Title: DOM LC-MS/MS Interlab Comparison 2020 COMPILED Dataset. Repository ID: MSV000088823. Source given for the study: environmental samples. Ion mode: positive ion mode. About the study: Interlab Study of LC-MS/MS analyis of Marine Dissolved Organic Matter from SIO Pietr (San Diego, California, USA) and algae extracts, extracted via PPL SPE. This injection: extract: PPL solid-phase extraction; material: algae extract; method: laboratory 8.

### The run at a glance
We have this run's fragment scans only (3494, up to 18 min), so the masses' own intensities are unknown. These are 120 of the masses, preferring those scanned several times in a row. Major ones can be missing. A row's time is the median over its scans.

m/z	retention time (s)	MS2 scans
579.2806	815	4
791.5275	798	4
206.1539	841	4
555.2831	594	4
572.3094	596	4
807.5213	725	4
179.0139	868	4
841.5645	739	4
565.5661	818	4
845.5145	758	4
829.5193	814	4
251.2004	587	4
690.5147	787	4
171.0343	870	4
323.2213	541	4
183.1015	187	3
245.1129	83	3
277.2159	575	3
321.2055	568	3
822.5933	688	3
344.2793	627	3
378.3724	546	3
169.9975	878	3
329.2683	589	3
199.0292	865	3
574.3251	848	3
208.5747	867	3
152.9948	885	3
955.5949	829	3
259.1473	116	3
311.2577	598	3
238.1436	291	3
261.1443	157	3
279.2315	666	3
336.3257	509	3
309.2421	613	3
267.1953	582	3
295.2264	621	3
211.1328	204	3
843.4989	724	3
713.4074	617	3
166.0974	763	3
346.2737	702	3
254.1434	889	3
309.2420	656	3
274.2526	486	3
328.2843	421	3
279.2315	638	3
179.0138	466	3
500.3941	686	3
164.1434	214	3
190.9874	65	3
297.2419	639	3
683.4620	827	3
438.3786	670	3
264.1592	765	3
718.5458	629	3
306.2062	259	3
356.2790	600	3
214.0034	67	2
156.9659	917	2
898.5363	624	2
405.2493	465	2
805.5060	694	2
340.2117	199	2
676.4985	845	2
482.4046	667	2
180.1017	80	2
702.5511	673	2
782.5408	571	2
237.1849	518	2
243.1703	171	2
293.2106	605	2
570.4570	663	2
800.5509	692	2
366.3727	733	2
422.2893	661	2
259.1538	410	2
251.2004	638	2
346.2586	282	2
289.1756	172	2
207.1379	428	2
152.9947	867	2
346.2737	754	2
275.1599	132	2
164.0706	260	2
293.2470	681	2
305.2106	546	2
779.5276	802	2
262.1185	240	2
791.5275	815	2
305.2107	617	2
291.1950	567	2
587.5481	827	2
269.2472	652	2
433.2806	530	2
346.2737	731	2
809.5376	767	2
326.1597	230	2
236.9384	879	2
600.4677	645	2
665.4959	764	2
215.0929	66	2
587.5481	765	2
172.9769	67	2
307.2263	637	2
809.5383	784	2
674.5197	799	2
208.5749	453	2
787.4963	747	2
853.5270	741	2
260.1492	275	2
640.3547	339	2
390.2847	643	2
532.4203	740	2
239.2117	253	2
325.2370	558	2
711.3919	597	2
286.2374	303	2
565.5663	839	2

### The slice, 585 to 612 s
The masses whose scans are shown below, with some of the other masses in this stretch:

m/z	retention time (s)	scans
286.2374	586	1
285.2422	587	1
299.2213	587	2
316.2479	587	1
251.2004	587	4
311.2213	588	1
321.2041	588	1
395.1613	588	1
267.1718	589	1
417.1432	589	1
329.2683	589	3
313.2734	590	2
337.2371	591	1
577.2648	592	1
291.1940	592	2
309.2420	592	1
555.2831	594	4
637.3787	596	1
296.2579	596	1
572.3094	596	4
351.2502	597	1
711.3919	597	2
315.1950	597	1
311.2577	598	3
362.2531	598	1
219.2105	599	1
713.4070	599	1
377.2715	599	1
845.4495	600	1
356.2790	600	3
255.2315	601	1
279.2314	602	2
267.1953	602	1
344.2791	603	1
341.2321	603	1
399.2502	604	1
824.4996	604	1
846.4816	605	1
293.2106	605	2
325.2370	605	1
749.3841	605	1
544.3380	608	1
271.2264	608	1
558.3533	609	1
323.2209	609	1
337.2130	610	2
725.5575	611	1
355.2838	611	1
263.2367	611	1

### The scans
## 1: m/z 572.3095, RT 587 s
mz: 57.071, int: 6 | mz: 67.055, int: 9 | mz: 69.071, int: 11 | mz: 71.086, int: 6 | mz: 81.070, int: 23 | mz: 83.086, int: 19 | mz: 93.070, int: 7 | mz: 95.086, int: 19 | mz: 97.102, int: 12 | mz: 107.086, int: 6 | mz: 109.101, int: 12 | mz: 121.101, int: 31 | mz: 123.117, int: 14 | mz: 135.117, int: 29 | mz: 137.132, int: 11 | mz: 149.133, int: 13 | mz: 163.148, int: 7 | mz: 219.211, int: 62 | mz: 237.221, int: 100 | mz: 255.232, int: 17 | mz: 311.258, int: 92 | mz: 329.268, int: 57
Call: Assigned product ions: 329.268 C19H37O4+, 311.258 C19H35O3+, 237.221 C16H29O+, 219.211 C16H27+, 135.117 C10H15+, 121.101 C9H13+. Probably SQMG 16:1, C25H46O11S, as [M+NH4]+.

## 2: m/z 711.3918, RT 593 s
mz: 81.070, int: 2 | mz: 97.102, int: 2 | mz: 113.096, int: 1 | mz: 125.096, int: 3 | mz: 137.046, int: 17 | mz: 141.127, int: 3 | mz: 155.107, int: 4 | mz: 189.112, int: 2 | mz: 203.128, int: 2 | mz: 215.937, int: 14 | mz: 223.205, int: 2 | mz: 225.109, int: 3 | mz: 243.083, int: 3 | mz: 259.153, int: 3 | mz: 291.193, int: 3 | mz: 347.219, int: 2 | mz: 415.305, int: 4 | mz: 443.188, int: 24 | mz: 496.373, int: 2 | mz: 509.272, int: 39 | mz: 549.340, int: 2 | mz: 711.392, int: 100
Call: Ion C35H60NaO13+, likely [M+Na]+ of C35H60O13; structure open. This scan alone may not settle the call.

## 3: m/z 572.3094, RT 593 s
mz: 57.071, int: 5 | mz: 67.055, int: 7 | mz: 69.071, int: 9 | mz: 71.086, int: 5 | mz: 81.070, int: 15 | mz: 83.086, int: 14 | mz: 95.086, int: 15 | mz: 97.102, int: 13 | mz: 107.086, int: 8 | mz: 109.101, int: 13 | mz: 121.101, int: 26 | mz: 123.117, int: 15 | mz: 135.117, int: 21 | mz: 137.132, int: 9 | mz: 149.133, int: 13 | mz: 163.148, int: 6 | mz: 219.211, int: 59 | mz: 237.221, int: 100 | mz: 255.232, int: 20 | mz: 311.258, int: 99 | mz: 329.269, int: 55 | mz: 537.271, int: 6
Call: Assigned product ions: 329.269 C19H37O4+, 311.258 C19H35O3+, 237.221 C16H29O+, 219.211 C16H27+. Probably SQMG 16:1, C25H46O11S, as [M+NH4]+.

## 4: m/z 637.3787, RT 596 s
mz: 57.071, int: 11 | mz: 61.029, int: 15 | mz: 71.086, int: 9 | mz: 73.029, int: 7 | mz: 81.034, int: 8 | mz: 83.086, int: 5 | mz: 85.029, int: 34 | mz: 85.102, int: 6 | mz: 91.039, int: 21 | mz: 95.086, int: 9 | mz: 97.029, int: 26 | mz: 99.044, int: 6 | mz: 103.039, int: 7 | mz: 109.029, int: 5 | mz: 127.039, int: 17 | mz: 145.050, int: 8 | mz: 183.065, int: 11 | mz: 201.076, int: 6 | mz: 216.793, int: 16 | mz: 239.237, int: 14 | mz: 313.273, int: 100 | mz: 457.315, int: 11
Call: Assigned product ions: 313.273 C19H37O3+, 97.029 C5H5O2+, 91.039 C3H7O3+, 85.029 C4H5O2+. Tentative composition C31H57O13+.

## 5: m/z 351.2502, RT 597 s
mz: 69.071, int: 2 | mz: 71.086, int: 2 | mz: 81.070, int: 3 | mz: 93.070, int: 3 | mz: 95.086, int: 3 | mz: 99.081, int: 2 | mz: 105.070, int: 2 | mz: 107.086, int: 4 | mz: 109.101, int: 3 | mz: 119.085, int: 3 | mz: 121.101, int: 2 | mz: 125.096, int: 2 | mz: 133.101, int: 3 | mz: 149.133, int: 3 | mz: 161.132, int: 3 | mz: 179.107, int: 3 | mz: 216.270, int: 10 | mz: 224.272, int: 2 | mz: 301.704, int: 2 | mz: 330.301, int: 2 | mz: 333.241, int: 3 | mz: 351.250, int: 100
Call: Ion formula C19H36NaO4+; adduct and structure open. Likely class: Glycerolipids. Another ion of the same compound would help confirm this.

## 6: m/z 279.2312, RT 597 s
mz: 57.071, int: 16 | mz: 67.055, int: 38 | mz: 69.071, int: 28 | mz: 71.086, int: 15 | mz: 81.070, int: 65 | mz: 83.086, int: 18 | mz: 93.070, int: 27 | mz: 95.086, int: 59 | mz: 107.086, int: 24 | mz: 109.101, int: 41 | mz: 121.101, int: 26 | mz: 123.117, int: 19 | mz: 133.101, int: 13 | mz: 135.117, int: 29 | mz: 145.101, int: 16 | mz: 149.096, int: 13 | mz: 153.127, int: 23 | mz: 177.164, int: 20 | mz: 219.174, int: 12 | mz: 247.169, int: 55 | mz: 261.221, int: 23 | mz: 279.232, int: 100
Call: Peaks explained: 135.117 C10H15+, 109.101 C8H13+, 95.086 C7H11+, 81.070 C6H9+, 69.071 C5H9+, 67.055 C5H7+. Ion formula C18H31O2+; adduct and structure open.

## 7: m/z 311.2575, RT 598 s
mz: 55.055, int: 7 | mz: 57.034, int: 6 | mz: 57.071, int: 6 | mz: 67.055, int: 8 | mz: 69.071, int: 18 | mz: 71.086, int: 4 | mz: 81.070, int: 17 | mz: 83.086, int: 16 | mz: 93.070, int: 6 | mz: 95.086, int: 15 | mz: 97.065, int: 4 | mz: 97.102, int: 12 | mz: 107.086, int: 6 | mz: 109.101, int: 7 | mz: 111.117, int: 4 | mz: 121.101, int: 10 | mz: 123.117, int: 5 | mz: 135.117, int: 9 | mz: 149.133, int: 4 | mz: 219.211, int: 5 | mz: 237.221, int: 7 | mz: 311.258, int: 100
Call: Peaks explained: 83.086 C6H11+, 81.070 C6H9+, 69.071 C5H9+. Ion formula C19H35O3+; adduct and structure open. Likely class: Glycerolipids. May be an in-source fragment.

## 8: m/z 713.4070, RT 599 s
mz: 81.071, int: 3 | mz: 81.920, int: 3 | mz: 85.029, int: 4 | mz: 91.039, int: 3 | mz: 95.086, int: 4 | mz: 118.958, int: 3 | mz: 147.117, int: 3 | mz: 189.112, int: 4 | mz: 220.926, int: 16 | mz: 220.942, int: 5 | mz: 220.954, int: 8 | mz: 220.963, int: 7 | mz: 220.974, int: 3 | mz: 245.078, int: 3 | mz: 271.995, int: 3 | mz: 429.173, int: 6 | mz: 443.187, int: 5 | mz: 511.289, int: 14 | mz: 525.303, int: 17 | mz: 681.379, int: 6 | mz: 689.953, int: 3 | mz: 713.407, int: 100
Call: Ion C35H62NaO13+, likely [M+Na]+ of C35H62O13; structure open. This scan alone may not settle the call.

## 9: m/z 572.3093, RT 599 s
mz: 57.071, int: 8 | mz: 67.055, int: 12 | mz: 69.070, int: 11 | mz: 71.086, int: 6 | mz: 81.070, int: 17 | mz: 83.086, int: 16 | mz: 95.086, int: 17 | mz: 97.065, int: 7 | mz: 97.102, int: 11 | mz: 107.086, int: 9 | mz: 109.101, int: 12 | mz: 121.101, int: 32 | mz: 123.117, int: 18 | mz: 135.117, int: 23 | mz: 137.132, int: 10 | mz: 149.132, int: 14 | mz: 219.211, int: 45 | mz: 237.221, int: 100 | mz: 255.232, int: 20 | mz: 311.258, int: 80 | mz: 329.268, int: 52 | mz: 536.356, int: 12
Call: Assigned ions: 329.268 C19H37O4+, 311.258 C19H35O3+, 237.221 C16H29O+, 219.211 C16H27+, 135.117 C10H15+, 121.101 C9H13+. Probably SQMG 16:1, C25H46O11S, as [M+NH4]+.

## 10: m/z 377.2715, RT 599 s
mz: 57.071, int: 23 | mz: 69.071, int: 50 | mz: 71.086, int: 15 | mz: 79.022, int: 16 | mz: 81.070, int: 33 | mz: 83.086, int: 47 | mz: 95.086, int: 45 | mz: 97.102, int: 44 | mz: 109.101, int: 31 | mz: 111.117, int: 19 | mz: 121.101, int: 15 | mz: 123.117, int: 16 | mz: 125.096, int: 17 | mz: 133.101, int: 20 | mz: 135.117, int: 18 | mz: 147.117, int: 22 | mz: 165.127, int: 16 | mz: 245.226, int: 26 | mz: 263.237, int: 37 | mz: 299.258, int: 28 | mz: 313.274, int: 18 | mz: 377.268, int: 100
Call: Low-mass fragments fit 109.101 C8H13+, 97.102 C7H13+, 95.086 C7H11+, 83.086 C6H11+, 81.070 C6H9+.

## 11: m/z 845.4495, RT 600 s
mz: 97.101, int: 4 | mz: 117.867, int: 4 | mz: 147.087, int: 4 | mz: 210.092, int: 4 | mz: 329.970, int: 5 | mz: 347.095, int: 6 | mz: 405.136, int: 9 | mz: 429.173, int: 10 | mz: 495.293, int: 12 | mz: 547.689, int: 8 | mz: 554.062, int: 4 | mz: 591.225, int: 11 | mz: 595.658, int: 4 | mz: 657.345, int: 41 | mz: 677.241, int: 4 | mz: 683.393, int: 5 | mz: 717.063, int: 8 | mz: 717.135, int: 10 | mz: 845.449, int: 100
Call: Ion C40H70NaO17+, likely [M+Na]+ of C40H70O17; structure open. Another ion of the same compound would help confirm this.

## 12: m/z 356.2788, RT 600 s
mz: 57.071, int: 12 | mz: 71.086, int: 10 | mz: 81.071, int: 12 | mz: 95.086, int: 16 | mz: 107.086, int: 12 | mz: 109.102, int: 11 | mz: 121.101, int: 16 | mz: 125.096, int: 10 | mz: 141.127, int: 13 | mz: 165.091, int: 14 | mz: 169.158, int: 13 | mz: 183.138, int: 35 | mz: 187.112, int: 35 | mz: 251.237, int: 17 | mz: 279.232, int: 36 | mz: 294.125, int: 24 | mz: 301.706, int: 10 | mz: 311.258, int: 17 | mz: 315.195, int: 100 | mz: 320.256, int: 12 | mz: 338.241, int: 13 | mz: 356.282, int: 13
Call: Ion formula C20H38NO4+; adduct and structure open. This scan alone may not settle the call.

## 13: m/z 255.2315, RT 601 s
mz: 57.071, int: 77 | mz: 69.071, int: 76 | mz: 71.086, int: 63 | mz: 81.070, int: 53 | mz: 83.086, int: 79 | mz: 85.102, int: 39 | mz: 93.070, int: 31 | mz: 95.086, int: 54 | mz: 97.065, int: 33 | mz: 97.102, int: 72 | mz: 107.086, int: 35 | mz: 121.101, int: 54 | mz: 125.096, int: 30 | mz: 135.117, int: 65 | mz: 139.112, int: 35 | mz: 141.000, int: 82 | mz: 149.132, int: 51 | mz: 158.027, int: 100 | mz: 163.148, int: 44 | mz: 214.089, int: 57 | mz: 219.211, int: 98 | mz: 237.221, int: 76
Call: Peaks explained: 237.221 C16H29O+, 219.211 C16H27+, 97.102 C7H13+, 83.086 C6H11+, 69.071 C5H9+, 57.071 C4H9+. Ion formula C16H31O2+; adduct and structure open. Likely class: Fatty Acyls.

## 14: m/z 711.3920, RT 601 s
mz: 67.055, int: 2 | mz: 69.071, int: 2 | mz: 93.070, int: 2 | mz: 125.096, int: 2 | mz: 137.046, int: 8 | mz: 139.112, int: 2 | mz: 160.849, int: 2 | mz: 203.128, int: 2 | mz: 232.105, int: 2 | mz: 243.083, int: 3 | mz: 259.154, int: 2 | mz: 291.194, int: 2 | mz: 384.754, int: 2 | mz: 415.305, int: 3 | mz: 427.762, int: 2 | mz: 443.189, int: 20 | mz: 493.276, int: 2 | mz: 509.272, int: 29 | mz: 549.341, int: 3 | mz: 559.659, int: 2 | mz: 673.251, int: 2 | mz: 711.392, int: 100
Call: Ion C35H60NaO13+, likely [M+Na]+ of C35H60O13; structure open. This scan alone may not settle the call.

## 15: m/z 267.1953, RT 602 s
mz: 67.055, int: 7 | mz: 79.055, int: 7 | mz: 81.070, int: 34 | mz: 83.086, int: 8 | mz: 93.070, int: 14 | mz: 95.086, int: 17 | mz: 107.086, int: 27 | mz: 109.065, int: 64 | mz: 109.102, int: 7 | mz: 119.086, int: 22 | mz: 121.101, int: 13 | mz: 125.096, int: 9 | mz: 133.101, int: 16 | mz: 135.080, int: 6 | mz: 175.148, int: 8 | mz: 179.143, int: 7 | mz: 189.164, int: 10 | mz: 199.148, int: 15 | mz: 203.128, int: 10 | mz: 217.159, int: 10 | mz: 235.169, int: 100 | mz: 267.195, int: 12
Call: Assigned ions: 235.169 C15H23O2+, 109.065 C7H9O+, 81.070 C6H9+. Ion formula C16H27O3+; adduct and structure open.

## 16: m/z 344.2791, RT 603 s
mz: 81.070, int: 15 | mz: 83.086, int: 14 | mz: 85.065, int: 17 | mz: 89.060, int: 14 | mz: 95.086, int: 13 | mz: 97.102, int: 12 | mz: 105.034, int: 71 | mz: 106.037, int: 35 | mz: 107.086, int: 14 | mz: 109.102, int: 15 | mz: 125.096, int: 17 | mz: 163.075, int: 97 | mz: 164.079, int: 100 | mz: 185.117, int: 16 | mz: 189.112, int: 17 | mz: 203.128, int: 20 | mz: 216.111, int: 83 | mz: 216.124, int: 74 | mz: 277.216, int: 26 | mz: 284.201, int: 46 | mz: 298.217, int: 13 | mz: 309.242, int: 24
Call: Tentative composition C19H38NO4+.

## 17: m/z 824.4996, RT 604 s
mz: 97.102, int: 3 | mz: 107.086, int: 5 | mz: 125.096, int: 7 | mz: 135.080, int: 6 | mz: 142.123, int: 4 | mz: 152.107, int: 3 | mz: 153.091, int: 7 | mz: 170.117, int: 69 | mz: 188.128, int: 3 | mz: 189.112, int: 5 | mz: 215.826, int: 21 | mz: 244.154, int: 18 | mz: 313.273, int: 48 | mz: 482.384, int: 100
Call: Peaks explained: 482.384 C28H52NO5+, 170.117 C9H16NO2+. Ion C40H74NO16+, likely [M+H]+ of C40H73NO16; structure open.

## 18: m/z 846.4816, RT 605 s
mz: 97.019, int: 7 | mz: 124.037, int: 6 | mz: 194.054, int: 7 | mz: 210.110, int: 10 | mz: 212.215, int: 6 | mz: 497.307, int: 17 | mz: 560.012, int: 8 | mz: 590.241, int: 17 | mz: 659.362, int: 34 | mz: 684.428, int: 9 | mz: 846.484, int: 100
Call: Comes out with scan 17, and the two masses fit one molecule, C40H73NO16, as [M+H]+ there and [M+Na]+ here. The ion is then C40H73NNaO16+.

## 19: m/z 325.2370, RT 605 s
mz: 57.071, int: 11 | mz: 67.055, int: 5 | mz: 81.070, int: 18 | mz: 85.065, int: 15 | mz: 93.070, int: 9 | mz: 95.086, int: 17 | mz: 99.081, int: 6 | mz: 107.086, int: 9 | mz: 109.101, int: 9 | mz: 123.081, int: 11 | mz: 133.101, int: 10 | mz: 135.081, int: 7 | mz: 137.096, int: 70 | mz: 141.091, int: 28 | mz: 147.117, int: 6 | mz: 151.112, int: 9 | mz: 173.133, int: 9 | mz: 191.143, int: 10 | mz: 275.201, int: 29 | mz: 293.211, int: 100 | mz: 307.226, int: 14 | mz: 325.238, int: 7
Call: Assigned ions: 293.211 C18H29O3+, 137.096 C9H13O+. Ion C19H33O4+, likely [M+H]+ of C19H32O4; structure open.

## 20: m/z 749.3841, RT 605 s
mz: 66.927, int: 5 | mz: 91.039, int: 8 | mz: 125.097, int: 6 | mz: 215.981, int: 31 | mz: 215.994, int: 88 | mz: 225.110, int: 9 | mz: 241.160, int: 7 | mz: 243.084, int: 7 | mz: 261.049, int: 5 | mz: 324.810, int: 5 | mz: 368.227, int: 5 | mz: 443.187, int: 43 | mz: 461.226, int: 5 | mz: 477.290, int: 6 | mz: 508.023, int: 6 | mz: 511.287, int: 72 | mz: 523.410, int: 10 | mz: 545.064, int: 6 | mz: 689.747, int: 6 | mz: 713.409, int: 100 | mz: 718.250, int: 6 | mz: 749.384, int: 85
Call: Mass differences fit HCl to 713.409. Low-mass fragments fit 125.097 C8H13O+, 91.039 C3H7O3+.

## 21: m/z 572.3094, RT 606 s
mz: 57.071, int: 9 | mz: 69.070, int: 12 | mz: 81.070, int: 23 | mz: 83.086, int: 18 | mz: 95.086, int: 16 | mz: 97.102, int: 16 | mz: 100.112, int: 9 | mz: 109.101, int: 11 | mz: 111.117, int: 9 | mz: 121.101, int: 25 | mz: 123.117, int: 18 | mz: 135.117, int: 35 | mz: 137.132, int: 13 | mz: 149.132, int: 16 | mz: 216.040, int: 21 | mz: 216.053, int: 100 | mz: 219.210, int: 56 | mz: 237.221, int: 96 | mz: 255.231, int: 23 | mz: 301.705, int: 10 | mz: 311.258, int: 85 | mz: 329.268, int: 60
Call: Assigned ions: 311.258 C19H35O3+, 237.221 C16H29O+. Ion formula C25H50NO11S+; adduct and structure open. Likely class: Glycerolipids.

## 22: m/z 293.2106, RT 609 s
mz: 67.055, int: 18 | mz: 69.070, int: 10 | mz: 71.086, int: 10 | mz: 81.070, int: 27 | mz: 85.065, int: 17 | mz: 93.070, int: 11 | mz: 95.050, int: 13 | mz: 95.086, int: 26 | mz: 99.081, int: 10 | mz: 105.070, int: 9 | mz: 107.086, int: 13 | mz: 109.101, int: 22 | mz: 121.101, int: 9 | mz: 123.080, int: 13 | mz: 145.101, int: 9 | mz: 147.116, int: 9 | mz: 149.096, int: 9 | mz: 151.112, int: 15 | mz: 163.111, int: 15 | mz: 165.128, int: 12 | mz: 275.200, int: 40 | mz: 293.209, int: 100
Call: Ranked ion formulas (unconfirmed): C18H29O3+, score 0.94. Under C18H29O3+: assigned product ions: 275.200 C18H27O2+, 109.101 C8H13+, 95.086 C7H11+, 85.065 C5H9O+, 81.070 C6H9+, 67.055 C5H7+. Mass differences fit H2O to 275.200.

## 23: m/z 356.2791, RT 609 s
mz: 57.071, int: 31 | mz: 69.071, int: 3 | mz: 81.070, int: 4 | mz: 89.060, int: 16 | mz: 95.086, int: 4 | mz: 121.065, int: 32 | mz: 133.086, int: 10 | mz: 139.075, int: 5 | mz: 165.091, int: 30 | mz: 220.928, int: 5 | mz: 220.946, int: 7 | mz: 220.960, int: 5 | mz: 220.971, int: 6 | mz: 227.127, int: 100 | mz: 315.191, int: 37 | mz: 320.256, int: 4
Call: Peaks explained: 227.127 C12H19O4+, 121.065 C8H9O+. Tentatively CC(C)(C)CC(C)(C)c1ccc(OCCOCCOCCO)cc1 (C20H34O4, [M+NH4]+).
Chance of each structure for C20H34O4 [M+NH4]+:
  CC(C)(C)CC(C)(C)c1ccc(OCCOCCOCCO)cc1, p=57%
  something else, p=43%

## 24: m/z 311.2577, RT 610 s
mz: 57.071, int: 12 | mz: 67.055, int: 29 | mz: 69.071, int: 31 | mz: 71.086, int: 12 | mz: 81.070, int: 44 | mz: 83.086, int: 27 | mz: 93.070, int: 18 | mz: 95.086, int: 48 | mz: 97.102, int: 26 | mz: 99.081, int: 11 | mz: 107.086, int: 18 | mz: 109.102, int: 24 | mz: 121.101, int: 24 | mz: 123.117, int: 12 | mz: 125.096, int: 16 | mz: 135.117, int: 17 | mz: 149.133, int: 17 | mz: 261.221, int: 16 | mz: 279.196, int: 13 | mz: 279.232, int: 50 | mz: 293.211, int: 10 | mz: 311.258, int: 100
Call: Ion formula C19H35O3+; adduct and structure open. May be an in-source fragment.

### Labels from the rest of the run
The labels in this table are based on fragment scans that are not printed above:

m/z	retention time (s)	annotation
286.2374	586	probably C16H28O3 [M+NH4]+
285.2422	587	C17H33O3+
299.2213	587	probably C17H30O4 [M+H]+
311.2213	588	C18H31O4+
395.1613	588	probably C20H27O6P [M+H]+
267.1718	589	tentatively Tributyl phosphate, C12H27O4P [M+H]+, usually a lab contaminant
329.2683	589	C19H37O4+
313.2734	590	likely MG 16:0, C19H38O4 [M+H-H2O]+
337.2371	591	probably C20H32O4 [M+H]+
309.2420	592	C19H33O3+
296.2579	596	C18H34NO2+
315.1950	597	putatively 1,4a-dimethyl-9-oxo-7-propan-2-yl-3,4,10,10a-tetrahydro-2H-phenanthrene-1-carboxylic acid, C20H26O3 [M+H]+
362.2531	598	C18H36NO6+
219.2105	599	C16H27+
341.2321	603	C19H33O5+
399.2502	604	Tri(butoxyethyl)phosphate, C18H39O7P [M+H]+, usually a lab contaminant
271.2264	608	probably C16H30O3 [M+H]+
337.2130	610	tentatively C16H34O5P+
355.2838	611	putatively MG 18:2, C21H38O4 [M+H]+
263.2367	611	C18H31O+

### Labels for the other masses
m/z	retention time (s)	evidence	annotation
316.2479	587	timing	probably [M+NH4]+ of the molecule that gives 299.2213 (C17H30O4)
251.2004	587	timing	probably [M+H-H2O]+ of the molecule that gives 286.2374 (C16H28O3)
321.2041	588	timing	probably [M+Na]+ of the molecule that gives 299.2213 (C17H30O4)
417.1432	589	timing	probably [M+Na]+ of the molecule that gives 395.1613 (C20H27O6P)
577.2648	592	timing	probably [M+Na]+ of the molecule that gives 572.3094 (likely SQMG 16:1)
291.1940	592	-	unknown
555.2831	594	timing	probably [M+H]+ of the molecule that gives 572.3094 (likely SQMG 16:1)
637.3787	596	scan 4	tentatively C31H57O13+
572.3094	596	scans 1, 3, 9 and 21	likely SQMG 16:1, C25H46O11S [M+NH4]+
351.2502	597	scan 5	probably C19H36NaO4+
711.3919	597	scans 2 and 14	probably C35H60O13 [M+Na]+
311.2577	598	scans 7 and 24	C19H35O3+
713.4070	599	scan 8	probably C35H62O13 [M+Na]+
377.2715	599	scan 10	unknown
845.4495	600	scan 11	probably C40H70O17 [M+Na]+
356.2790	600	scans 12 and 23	tentatively CC(C)(C)CC(C)(C)c1ccc(OCCOCCOCCO)cc1, C20H34O4 [M+NH4]+, usually a lab contaminant
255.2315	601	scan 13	C16H31O2+
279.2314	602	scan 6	C18H31O2+
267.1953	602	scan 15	C16H27O3+
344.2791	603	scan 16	tentatively C19H38NO4+
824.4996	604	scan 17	probably C40H73NO16 [M+H]+
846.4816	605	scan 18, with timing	probably [M+Na]+ of the molecule that gives 824.4996 (C40H73NO16)
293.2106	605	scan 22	unknown
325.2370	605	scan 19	probably C19H32O4 [M+H]+
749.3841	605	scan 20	unknown
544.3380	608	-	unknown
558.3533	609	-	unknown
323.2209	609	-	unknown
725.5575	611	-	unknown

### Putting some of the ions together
- At 586 s, 2 masses probably come from one molecule, C16H28O3: 286.2374 [M+NH4]+ and 251.2004 [M+H-H2O]+.
- At 587 s, 3 masses probably come from one molecule, C17H30O4: 299.2213 [M+H]+, 321.2041 [M+Na]+ and 316.2479 [M+NH4]+.
- At 588 s, 2 masses probably come from one molecule, C20H27O6P: 395.1613 [M+H]+ and 417.1432 [M+Na]+.
- At 596 s, 3 masses probably come from one molecule, likely SQMG 16:1 (C25H46O11S): 572.3094 [M+NH4]+, 555.2831 [M+H]+ and 577.2648 [M+Na]+.
- At 604 s, 2 masses probably come from one molecule, C40H73NO16: 824.4996 [M+H]+ and 846.4816 [M+Na]+.